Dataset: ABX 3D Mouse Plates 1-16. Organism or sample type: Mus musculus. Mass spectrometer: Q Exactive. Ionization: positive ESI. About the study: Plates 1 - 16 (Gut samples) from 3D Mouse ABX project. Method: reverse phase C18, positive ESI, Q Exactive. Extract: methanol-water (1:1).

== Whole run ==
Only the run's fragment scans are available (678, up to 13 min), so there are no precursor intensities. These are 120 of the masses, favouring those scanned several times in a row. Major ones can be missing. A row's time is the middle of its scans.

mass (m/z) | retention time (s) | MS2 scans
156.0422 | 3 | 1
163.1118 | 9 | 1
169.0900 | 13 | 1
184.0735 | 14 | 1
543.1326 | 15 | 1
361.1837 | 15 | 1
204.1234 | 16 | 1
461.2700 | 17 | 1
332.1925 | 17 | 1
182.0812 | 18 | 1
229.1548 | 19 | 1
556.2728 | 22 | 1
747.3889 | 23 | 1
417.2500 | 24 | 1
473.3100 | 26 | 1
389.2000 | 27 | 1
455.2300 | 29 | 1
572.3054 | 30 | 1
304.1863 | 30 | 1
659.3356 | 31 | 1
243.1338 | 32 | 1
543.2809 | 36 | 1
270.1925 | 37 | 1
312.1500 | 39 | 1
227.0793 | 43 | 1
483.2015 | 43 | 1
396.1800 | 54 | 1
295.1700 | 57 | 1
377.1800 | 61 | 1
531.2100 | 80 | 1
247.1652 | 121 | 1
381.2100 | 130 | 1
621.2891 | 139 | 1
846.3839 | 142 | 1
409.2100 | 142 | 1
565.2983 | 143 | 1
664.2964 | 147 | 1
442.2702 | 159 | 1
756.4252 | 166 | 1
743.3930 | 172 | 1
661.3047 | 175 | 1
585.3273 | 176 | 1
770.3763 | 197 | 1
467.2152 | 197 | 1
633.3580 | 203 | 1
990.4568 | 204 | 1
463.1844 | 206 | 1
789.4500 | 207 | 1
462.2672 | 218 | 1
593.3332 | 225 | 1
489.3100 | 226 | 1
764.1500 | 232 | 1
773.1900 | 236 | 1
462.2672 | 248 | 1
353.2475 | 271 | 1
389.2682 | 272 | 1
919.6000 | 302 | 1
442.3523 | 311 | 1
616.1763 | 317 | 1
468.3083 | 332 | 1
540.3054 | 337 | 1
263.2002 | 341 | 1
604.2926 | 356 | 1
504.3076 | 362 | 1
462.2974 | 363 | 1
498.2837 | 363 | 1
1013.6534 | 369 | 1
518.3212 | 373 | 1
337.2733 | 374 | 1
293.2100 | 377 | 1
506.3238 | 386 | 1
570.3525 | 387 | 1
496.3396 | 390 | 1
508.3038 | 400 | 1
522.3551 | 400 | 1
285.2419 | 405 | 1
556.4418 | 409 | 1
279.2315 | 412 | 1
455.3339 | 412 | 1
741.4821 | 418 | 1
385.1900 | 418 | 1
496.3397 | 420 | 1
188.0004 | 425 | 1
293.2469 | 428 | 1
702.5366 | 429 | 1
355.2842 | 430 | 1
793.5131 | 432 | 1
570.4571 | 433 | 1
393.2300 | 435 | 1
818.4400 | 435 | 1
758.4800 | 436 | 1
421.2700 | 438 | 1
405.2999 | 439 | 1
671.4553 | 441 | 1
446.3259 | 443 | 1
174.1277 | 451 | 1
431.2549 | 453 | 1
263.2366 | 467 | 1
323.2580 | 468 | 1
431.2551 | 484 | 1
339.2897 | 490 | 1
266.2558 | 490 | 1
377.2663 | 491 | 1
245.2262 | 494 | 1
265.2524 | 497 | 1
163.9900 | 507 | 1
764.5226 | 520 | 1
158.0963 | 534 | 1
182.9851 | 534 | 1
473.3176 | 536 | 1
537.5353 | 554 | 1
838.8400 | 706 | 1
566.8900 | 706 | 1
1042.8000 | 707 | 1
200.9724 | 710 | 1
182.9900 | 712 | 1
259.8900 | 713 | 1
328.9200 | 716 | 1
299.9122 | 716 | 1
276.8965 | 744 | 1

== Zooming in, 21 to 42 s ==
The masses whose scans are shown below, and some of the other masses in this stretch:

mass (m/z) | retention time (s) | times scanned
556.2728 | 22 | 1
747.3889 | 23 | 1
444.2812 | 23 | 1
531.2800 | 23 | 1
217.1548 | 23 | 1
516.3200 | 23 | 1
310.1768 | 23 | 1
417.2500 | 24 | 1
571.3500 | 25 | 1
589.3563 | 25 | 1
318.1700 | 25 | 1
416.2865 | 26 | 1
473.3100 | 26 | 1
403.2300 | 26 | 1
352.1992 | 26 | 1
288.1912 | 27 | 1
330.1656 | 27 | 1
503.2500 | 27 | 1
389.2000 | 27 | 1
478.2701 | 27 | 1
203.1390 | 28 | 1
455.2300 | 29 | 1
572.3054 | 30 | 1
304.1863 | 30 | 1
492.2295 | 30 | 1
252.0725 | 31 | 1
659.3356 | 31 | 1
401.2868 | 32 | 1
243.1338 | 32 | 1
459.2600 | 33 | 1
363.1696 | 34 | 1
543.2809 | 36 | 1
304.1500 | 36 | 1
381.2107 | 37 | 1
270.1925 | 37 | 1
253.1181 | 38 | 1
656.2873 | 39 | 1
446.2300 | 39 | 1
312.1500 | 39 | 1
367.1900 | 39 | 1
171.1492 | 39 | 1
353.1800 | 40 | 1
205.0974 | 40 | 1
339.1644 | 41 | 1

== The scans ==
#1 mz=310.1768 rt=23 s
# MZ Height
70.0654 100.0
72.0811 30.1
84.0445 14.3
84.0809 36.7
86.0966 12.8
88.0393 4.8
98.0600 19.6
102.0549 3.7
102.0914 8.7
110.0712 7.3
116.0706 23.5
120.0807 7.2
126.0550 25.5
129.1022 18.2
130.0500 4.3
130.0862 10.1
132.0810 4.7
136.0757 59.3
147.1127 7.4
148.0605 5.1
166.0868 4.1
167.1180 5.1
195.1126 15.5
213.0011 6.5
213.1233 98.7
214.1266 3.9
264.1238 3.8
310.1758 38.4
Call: Likely Pro-Pro-Pro, O=C(O)C1CCCN1C(=O)C1CCCN1C(=O)C1CCCN1 or a close isomer (C15H23N3O4, [M+H]+). Confidence 0.71. Class: Polypeptides.
Peak assignments:
310.1758 C15H24N3O4+ (precursor)
213.1233 C10H17N2O3+ (C5H7NO lost)
195.1126 C10H15N2O2+
167.1180 C9H15N2O+
166.0868 C9H12NO2+
148.0605 C5H10NO4+
147.1127 C6H15N2O2+
136.0757 C8H10NO+
132.0810 C9H10N+
130.0862 C6H12NO2+
130.0500 C5H8NO3+
129.1022 C6H13N2O+
126.0550 C6H8NO2+
120.0807 C8H10N+
116.0706 C5H10NO2+
110.0712 C5H8N3+
102.0914 C5H12NO+
98.0600 C5H8NO+
88.0393 C3H6NO2+
86.0966 C5H12N+
84.0809 C5H10N+
84.0445 C4H6NO+
72.0811 C4H10N+
70.0654 C4H8N+

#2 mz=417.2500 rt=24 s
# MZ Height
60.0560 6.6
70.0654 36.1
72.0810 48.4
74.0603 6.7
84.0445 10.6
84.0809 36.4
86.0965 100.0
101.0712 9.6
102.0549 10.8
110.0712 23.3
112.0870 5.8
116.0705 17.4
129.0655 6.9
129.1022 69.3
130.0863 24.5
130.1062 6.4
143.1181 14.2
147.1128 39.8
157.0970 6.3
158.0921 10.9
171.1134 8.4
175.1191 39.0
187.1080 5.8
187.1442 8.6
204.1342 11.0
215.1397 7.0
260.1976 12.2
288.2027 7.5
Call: Small ions: 158.0921 C6H12N3O2+, 147.1128 C6H15N2O2+, 143.1181 C7H15N2O+, 130.0863 C6H12NO2+, 129.1022 C6H13N2O+, 129.0655 C5H9N2O2+, 116.0705 C5H10NO2+, 112.0870 C5H10N3+, 110.0712 C5H8N3+, 102.0549 C4H8NO2+, 101.0712 C4H9N2O+, 86.0965 C5H12N+, 84.0809 C5H10N+, 84.0445 C4H6NO+, 74.0603 C3H8NO+, 72.0810 C4H10N+, 70.0654 C4H8N+. Tentative formulas, best first: C22H33N4O4+, score 0.21. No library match.

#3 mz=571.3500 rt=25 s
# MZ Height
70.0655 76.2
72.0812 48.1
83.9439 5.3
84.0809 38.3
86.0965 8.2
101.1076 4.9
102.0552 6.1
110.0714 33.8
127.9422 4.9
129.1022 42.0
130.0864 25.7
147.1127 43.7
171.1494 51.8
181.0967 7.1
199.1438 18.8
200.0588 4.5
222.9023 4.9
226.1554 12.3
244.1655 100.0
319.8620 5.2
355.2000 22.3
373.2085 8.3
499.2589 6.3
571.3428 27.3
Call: Small ions: 171.1494 C9H19N2O+, 147.1127 C6H15N2O2+, 130.0864 C6H12NO2+, 129.1022 C6H13N2O+, 110.0714 C5H8N3+, 102.0552 C4H8NO2+, 86.0965 C5H12N+, 84.0809 C5H10N+, 72.0812 C4H10N+, 70.0655 C4H8N+. Formula: undetermined. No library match.

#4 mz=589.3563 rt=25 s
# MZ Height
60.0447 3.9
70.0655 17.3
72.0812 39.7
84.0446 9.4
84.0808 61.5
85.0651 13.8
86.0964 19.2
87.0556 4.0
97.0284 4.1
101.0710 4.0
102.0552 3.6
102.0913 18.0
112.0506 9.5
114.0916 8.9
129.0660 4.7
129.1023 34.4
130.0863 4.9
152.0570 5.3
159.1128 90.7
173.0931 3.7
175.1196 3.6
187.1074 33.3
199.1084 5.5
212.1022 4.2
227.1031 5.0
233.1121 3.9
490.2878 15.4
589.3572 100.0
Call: Ion formula probably C26H49N6O9+. This ion alone may not settle the call. Confidence 0.59.
Peak assignments:
589.3572 C26H49N6O9+ (precursor)
490.2878 C21H40N5O8+ (C5H9NO lost)
212.1022 C9H14N3O3+
199.1084 C9H15N2O3+
187.1074 C8H15N2O3+
173.0931 C7H13N2O3+
159.1128 C7H15N2O2+
152.0570 C5H6N5O+
130.0863 C6H12NO2+
129.1023 C6H13N2O+
129.0660 C5H9N2O2+
114.0916 C6H12NO+
112.0506 C4H6N3O+
102.0913 C5H12NO+
101.0710 C4H9N2O+
97.0284 C5H5O2+
87.0556 C3H7N2O+
86.0964 C5H12N+
85.0651 C5H9O+
84.0808 C5H10N+
84.0446 C4H6NO+
72.0812 C4H10N+
70.0655 C4H8N+
60.0447 C2H6NO+

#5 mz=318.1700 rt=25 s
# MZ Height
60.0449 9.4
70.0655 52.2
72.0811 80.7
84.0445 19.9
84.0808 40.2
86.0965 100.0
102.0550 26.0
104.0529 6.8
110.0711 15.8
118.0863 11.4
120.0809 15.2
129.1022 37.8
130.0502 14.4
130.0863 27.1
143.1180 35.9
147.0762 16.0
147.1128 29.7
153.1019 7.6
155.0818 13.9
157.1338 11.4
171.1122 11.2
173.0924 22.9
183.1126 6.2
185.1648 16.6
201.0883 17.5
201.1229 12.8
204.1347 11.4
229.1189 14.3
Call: Small ions: 157.1338 C8H17N2O+, 155.0818 C7H11N2O2+, 147.1128 C6H15N2O2+, 143.1180 C7H15N2O+, 130.0863 C6H12NO2+, 130.0502 C5H8NO3+, 129.1022 C6H13N2O+, 120.0809 C8H10N+, 118.0863 C5H12NO2+, 110.0711 C5H8N3+, 102.0550 C4H8NO2+, 86.0965 C5H12N+, 84.0808 C5H10N+, 84.0445 C4H6NO+, 72.0811 C4H10N+, 70.0655 C4H8N+, 60.0449 C2H6NO+. Formula: undetermined. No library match.

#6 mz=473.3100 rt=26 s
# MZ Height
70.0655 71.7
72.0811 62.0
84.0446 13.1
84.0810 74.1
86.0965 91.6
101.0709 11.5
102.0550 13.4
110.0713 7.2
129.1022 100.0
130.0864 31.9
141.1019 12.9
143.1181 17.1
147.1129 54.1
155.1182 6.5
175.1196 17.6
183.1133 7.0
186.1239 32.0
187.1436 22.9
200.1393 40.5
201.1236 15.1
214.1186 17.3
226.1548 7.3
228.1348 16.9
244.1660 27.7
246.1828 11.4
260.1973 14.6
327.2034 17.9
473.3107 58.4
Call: Likely formula C21H40N6O6 ([M+H]+, ion C21H41N6O6+). Confidence 0.86.
Peak assignments:
473.3107 C21H41N6O6+ (precursor)
327.2034 C15H27N4O4+
260.1973 C12H26N3O3+
244.1660 C11H22N3O3+
228.1348 C10H18N3O3+
226.1548 C11H20N3O2+
214.1186 C9H16N3O3+
201.1236 C9H17N2O3+
200.1393 C9H18N3O2+
187.1436 C9H19N2O2+
186.1239 C8H16N3O2+
183.1133 C9H15N2O2+
175.1196 C6H15N4O2+
155.1182 C8H15N2O+
147.1129 C6H15N2O2+
143.1181 C7H15N2O+
141.1019 C7H13N2O+
130.0864 C6H12NO2+
129.1022 C6H13N2O+
110.0713 C5H8N3+
102.0550 C4H8NO2+
101.0709 C4H9N2O+
86.0965 C5H12N+
84.0810 C5H10N+
84.0446 C4H6NO+
72.0811 C4H10N+
70.0655 C4H8N+

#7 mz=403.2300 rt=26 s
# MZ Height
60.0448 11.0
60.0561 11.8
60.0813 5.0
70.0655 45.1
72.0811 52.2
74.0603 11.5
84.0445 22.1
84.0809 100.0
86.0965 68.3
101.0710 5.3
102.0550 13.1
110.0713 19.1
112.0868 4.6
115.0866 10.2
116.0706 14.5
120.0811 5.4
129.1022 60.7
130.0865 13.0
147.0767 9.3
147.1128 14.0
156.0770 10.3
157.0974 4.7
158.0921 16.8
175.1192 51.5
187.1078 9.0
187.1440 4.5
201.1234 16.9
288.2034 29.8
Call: Likely formula C16H30N6O6 ([M+H]+, ion C16H31N6O6+). Confidence 0.97. Class: Polypeptides.
Peak assignments:
288.2034 C12H26N5O3+
201.1234 C9H17N2O3+
187.1440 C9H19N2O2+
187.1078 C8H15N2O3+
175.1192 C6H15N4O2+
158.0921 C6H12N3O2+
157.0974 C7H13N2O2+
156.0770 C6H10N3O2+
147.1128 C6H15N2O2+
147.0767 C5H11N2O3+
130.0865 C6H12NO2+
129.1022 C6H13N2O+
120.0811 C8H10N+
116.0706 C5H10NO2+
115.0866 C5H11N2O+
112.0868 C5H10N3+
110.0713 C5H8N3+
102.0550 C4H8NO2+
101.0710 C4H9N2O+
86.0965 C5H12N+
84.0809 C5H10N+
84.0445 C4H6NO+
74.0603 C3H8NO+
72.0811 C4H10N+
70.0655 C4H8N+
60.0813 C3H10N+
60.0448 C2H6NO+

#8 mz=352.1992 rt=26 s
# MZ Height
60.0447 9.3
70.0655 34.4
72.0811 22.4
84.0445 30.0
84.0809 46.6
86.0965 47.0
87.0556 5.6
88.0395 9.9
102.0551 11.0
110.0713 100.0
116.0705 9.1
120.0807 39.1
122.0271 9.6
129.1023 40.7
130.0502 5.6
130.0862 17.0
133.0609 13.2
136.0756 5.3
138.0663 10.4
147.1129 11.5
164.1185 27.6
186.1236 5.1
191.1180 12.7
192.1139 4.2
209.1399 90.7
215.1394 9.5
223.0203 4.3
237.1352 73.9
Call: Ion formula probably C16H26N5O4+. This scan alone may not settle the call. Confidence 0.55.
Ranked candidates for C16H25N5O4 [M+H]+:
CC(C)C(NC(=O)C1CCCN1C(=O)C(N)Cc1cnc[nH]1)C(=O)O 0.16
CC(C)C(NC(=O)C(Cc1cnc[nH]1)NC(=O)C1CCCN1)C(=O)O 0.04
none of these 0.80
Peak assignments:
237.1352 C11H17N4O2+
215.1394 C10H19N2O3+
209.1399 C10H17N4O+
192.1139 C10H14N3O+
191.1180 C11H15N2O+
186.1236 C8H16N3O2+
164.1185 C9H14N3+
147.1129 C6H15N2O2+
138.0663 C6H8N3O+
136.0756 C8H10NO+
133.0609 C4H9N2O3+
130.0862 C6H12NO2+
130.0502 C5H8NO3+
129.1023 C6H13N2O+
120.0807 C8H10N+
116.0705 C5H10NO2+
110.0713 C5H8N3+
102.0551 C4H8NO2+
88.0395 C3H6NO2+
87.0556 C3H7N2O+
86.0965 C5H12N+
84.0809 C5H10N+
84.0445 C4H6NO+
72.0811 C4H10N+
70.0655 C4H8N+
60.0447 C2H6NO+

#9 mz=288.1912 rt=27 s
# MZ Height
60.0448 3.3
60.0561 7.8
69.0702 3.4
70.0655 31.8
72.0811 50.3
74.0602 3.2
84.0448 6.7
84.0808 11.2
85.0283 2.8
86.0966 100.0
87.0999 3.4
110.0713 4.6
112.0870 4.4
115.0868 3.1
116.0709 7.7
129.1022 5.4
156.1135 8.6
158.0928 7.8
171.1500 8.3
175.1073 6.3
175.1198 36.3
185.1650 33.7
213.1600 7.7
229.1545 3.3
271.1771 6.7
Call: Ion formula probably C13H26N3O4+. This scan alone may not settle the call. Confidence 0.70.
Peak assignments:
213.1600 C11H21N2O2+ (C2H5NO2 lost)
185.1650 C10H21N2O+
175.1073 C7H15N2O3+
171.1500 C9H19N2O+
158.0928 C6H12N3O2+
156.1135 C7H14N3O+
129.1022 C6H13N2O+
116.0709 C5H10NO2+
112.0870 C5H10N3+
110.0713 C5H8N3+
86.0966 C5H12N+
84.0808 C5H10N+
84.0448 C4H6NO+
72.0811 C4H10N+
70.0655 C4H8N+

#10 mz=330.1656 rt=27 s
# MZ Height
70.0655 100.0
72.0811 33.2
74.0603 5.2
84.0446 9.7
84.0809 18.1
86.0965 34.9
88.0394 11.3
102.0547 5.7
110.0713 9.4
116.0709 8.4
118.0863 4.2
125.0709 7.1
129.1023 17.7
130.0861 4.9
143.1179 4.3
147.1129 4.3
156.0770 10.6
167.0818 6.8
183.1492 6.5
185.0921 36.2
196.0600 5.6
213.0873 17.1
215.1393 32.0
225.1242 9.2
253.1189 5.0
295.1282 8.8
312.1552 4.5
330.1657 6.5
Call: Tentatively Asp-Pro-Val, CC(C)C(NC(=O)C1CCCN1C(=O)C(N)CC(=O)O)C(=O)O or a related isomer (C14H23N3O6, [M+H]+). Confidence 0.64. Class: Carboxylic acids and derivatives.
Peak assignments:
330.1657 C14H24N3O6+ (precursor)
312.1552 C14H22N3O5+ (H2O lost)
295.1282 C14H19N2O5+ (H2O + NH3 lost)
253.1189 C12H17N2O4+ (C2H7NO2 lost)
225.1242 C11H17N2O3+
215.1393 C10H19N2O3+
213.0873 C9H13N2O4+
196.0600 C9H10NO4+
185.0921 C8H13N2O3+
183.1492 C10H19N2O+
167.0818 C8H11N2O2+
156.0770 C6H10N3O2+
147.1129 C6H15N2O2+
143.1179 C7H15N2O+
130.0861 C6H12NO2+
129.1023 C6H13N2O+
125.0709 C6H9N2O+
118.0863 C5H12NO2+
116.0709 C5H10NO2+
110.0713 C5H8N3+
102.0547 C4H8NO2+
88.0394 C3H6NO2+
86.0965 C5H12N+
84.0809 C5H10N+
84.0446 C4H6NO+
74.0603 C3H8NO+
72.0811 C4H10N+
70.0655 C4H8N+

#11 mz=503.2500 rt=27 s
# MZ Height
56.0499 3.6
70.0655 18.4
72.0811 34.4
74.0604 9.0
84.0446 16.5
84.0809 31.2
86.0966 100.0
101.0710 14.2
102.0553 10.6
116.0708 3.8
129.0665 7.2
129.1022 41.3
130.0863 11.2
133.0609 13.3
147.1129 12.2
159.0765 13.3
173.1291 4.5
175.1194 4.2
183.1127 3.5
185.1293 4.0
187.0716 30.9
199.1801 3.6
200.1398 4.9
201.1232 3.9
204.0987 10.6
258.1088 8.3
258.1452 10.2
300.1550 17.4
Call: Small ions: 159.0765 C6H11N2O3+, 147.1129 C6H15N2O2+, 130.0863 C6H12NO2+, 129.1022 C6H13N2O+, 102.0553 C4H8NO2+, 101.0710 C4H9N2O+, 86.0966 C5H12N+, 84.0809 C5H10N+, 84.0446 C4H6NO+, 74.0604 C3H8NO+, 72.0811 C4H10N+, 70.0655 C4H8N+. Tentative formulas, best first: C25H35N4O7+, score 0.17. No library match.

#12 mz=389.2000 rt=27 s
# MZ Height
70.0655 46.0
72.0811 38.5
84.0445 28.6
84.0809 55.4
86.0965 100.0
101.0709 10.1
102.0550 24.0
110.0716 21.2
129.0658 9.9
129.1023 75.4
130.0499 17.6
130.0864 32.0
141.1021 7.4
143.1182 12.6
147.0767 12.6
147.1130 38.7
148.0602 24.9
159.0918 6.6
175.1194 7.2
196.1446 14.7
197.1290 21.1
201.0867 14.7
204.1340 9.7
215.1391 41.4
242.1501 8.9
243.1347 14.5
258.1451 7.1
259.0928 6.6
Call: Small ions: 159.0918 C10H11N2+, 147.1130 C6H15N2O2+, 147.0767 C5H11N2O3+, 143.1182 C7H15N2O+, 141.1021 C7H13N2O+, 130.0864 C6H12NO2+, 130.0499 C5H8NO3+, 129.1023 C6H13N2O+, 129.0658 C5H9N2O2+, 110.0716 C5H8N3+, 102.0550 C4H8NO2+, 101.0709 C4H9N2O+, 86.0965 C5H12N+, 84.0809 C5H10N+, 84.0445 C4H6NO+, 72.0811 C4H10N+, 70.0655 C4H8N+. Tentative formulas, best first: C14H30N4NaO7+, score 0.11. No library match.

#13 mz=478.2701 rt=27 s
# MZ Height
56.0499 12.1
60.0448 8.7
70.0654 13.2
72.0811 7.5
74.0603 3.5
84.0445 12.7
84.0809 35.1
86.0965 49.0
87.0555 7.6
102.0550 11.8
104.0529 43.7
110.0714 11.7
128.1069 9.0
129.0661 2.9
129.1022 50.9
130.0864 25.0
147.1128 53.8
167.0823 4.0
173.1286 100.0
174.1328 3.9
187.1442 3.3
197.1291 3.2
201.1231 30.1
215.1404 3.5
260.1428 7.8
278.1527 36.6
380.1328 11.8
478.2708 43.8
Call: Likely formula C20H39N5O6S ([M+H]+, ion C20H40N5O6S+). Confidence 0.85. Class: Polypeptides.
Ranked candidates for C20H39N5O6S [M+H]+:
CCC(C)C(NC(=O)C(N)CO)C(=O)NC(CCSC)C(=O)NC(CCCCN)C(=O)O (in silico) 0.06
CSCCC(NC(=O)C(CC(C)C)NC(=O)C(N)CO)C(=O)NC(CCCCN)C(=O)O (in silico) 0.04
none of these 0.90
Peak assignments:
478.2708 C20H40N5O6S+ (precursor)
278.1527 C11H24N3O3S+
201.1231 C9H17N2O3+
173.1286 C8H17N2O2+
147.1128 C6H15N2O2+
130.0864 C6H12NO2+
129.1022 C6H13N2O+
128.1069 C7H14NO+
110.0714 C5H8N3+
104.0529 C4H10NS+
102.0550 C4H8NO2+
87.0555 C3H7N2O+
86.0965 C5H12N+
84.0809 C5H10N+
84.0445 C4H6NO+
72.0811 C4H10N+
70.0654 C4H8N+
60.0448 C2H6NO+
56.0499 C3H6N+

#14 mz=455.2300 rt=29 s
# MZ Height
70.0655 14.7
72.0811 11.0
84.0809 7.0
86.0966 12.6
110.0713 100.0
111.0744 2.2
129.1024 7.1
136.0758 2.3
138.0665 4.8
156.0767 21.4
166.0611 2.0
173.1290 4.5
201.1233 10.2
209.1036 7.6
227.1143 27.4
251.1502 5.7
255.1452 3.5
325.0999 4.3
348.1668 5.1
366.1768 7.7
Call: Small ions: 156.0767 C6H10N3O2+, 129.1024 C6H13N2O+, 110.0713 C5H8N3+, 86.0966 C5H12N+, 84.0809 C5H10N+, 72.0811 C4H10N+, 70.0655 C4H8N+. Formula: undetermined. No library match.

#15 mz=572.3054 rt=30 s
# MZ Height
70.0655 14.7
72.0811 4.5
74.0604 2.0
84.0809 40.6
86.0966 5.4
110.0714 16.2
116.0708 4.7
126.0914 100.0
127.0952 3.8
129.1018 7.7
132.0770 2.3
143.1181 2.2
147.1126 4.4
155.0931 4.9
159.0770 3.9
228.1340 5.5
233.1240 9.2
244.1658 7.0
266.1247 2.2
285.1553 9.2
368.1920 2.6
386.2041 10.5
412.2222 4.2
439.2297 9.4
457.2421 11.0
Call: Likely formula C24H41N7O9 ([M+H]+, ion C24H42N7O9+). Confidence 0.83. Class: Polypeptides. This scan alone may not settle the call.
Ranked candidates for C24H41N7O9 [M+H]+:
CC(C)CC(N)C(=O)NC(CCC(N)=O)C(=O)NC(CCC(N)=O)C(=O)N1CCCC1C(=O)NC(CO)C(=O)O (in silico) 0.15
none of these 0.85
Peak assignments:
439.2297 C19H31N6O6+
386.2041 C16H28N5O6+
244.1658 C11H22N3O3+
233.1240 C8H17N4O4+
228.1340 C10H18N3O3+
155.0931 C6H11N4O+
147.1126 C6H15N2O2+
129.1018 C6H13N2O+
126.0914 C7H12NO+
116.0708 C5H10NO2+
110.0714 C5H8N3+
86.0966 C5H12N+
84.0809 C5H10N+
72.0811 C4H10N+
70.0655 C4H8N+

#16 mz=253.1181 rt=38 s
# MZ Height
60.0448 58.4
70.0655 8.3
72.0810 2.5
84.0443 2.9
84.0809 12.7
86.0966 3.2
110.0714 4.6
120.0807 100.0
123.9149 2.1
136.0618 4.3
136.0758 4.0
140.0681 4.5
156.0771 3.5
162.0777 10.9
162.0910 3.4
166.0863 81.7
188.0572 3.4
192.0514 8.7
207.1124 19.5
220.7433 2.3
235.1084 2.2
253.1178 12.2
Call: Level 3: C12H16N2O4 | [M+H]+ | Ser-phe or isomer | NC(CO)C(=O)NC(Cc1ccccc1)C(=O)O. Belongs to Organic acids and derivatives > Carboxylic acids and derivatives.
Peak assignments:
253.1178 C12H17N2O4+ (precursor)
235.1084 C12H15N2O3+ (H2O lost)
207.1124 C11H15N2O2+ (CH2O2 lost)
166.0863 C9H12NO2+ (C3H5NO2 lost)
162.0910 C10H12NO+ (C2H5NO3 lost)
136.0758 C8H10NO+
120.0807 C8H10N+
86.0966 C5H12N+
84.0809 C5H10N+
84.0443 C4H6NO+
72.0810 C4H10N+
70.0655 C4H8N+
60.0448 C2H6NO+

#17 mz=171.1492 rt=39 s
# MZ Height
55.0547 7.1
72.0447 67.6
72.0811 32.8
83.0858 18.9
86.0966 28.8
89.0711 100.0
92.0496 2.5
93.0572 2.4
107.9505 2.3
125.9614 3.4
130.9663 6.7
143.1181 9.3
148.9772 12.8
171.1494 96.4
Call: Likely formula C9H18N2O ([M+H]+, ion C9H19N2O+). Confidence 0.98.
Ranked candidates for C9H18N2O [M+H]+:
3-Cyclohexyl-1,1-dimethylurea, CN(C)C(=O)NC1CCCCC1 0.17
none of these 0.83
Peak assignments:
171.1494 C9H19N2O+ (precursor)
143.1181 C7H15N2O+ (C2H4 lost)
89.0711 C3H9N2O+ (C6H10 lost)
86.0966 C5H12N+ (C4H7NO lost)
83.0858 C6H11+ (C3H8N2O lost)
72.0811 C4H10N+ (C5H9NO lost)
72.0447 C3H6NO+ (C6H13N lost)
55.0547 C4H7+

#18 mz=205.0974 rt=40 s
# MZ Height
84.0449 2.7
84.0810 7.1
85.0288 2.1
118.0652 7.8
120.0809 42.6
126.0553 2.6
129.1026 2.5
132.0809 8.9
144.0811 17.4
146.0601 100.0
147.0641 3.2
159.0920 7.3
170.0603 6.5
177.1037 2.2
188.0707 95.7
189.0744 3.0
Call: Neutral formula C11H12N2O2 ([M+H]+); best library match Tryptophan, SMILES NC(Cc1c[nH]c2ccccc12)C(=O)O. The isomer O=C(O)CNCc1c[nH]c2ccccc12 fits about as well. Class: Organoheterocyclic compounds > Indoles and derivatives.
Peak assignments:
188.0707 C11H10NO2+ (NH3 lost)
170.0603 C11H8NO+ (H2O + NH3 lost)
159.0920 C10H11N2+ (CH2O2 lost)
146.0601 C9H8NO+ (C2H5NO lost)
144.0811 C10H10N+ (CH3NO2 lost)
132.0809 C9H10N+ (C2H3NO2 lost)
118.0652 C8H8N+ (C3H5NO2 lost)

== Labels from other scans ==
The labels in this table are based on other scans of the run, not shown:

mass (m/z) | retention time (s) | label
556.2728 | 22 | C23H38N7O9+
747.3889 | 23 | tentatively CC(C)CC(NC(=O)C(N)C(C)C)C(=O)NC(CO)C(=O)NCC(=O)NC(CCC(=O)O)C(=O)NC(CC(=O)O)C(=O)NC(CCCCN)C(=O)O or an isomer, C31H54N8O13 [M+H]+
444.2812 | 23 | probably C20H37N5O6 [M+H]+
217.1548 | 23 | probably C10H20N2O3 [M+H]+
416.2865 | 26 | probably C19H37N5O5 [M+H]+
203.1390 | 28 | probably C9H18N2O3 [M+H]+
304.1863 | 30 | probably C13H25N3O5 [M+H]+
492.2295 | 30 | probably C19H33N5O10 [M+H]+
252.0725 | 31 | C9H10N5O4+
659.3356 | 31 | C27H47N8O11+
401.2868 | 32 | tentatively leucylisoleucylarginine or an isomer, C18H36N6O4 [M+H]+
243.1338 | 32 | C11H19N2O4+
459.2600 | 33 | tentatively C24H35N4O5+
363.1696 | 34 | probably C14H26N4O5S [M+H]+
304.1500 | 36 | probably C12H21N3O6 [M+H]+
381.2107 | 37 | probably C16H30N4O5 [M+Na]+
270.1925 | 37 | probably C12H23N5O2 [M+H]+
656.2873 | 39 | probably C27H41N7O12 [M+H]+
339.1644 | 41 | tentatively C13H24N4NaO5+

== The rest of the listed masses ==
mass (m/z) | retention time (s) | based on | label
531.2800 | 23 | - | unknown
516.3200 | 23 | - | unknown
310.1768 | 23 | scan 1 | likely Pro-Pro-Pro or an isomer, C15H23N3O4 [M+H]+
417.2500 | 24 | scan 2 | unknown
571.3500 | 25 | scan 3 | unknown
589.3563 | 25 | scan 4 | tentatively C26H49N6O9+
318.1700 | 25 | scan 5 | unknown
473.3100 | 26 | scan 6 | probably C21H40N6O6 [M+H]+
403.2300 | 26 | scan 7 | probably C16H30N6O6 [M+H]+
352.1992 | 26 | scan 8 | tentatively C16H26N5O4+
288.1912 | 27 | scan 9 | tentatively C13H26N3O4+
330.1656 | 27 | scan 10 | tentatively Asp-Pro-Val or an isomer, C14H23N3O6 [M+H]+
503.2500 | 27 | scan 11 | unknown
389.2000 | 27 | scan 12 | unknown
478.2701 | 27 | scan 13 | probably C20H39N5O6S [M+H]+
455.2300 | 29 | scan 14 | unknown
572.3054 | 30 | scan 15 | probably C24H41N7O9 [M+H]+
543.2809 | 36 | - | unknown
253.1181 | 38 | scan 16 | tentatively Ser-phe or an isomer, C12H16N2O4 [M+H]+
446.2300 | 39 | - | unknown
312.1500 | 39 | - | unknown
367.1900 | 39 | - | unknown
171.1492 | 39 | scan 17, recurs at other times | probably C9H18N2O [M+H]+ (perhaps background, or a peak's tail)
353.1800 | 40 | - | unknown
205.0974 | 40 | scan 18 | putatively Tryptophan or an isomer, C11H12N2O2 [M+H]+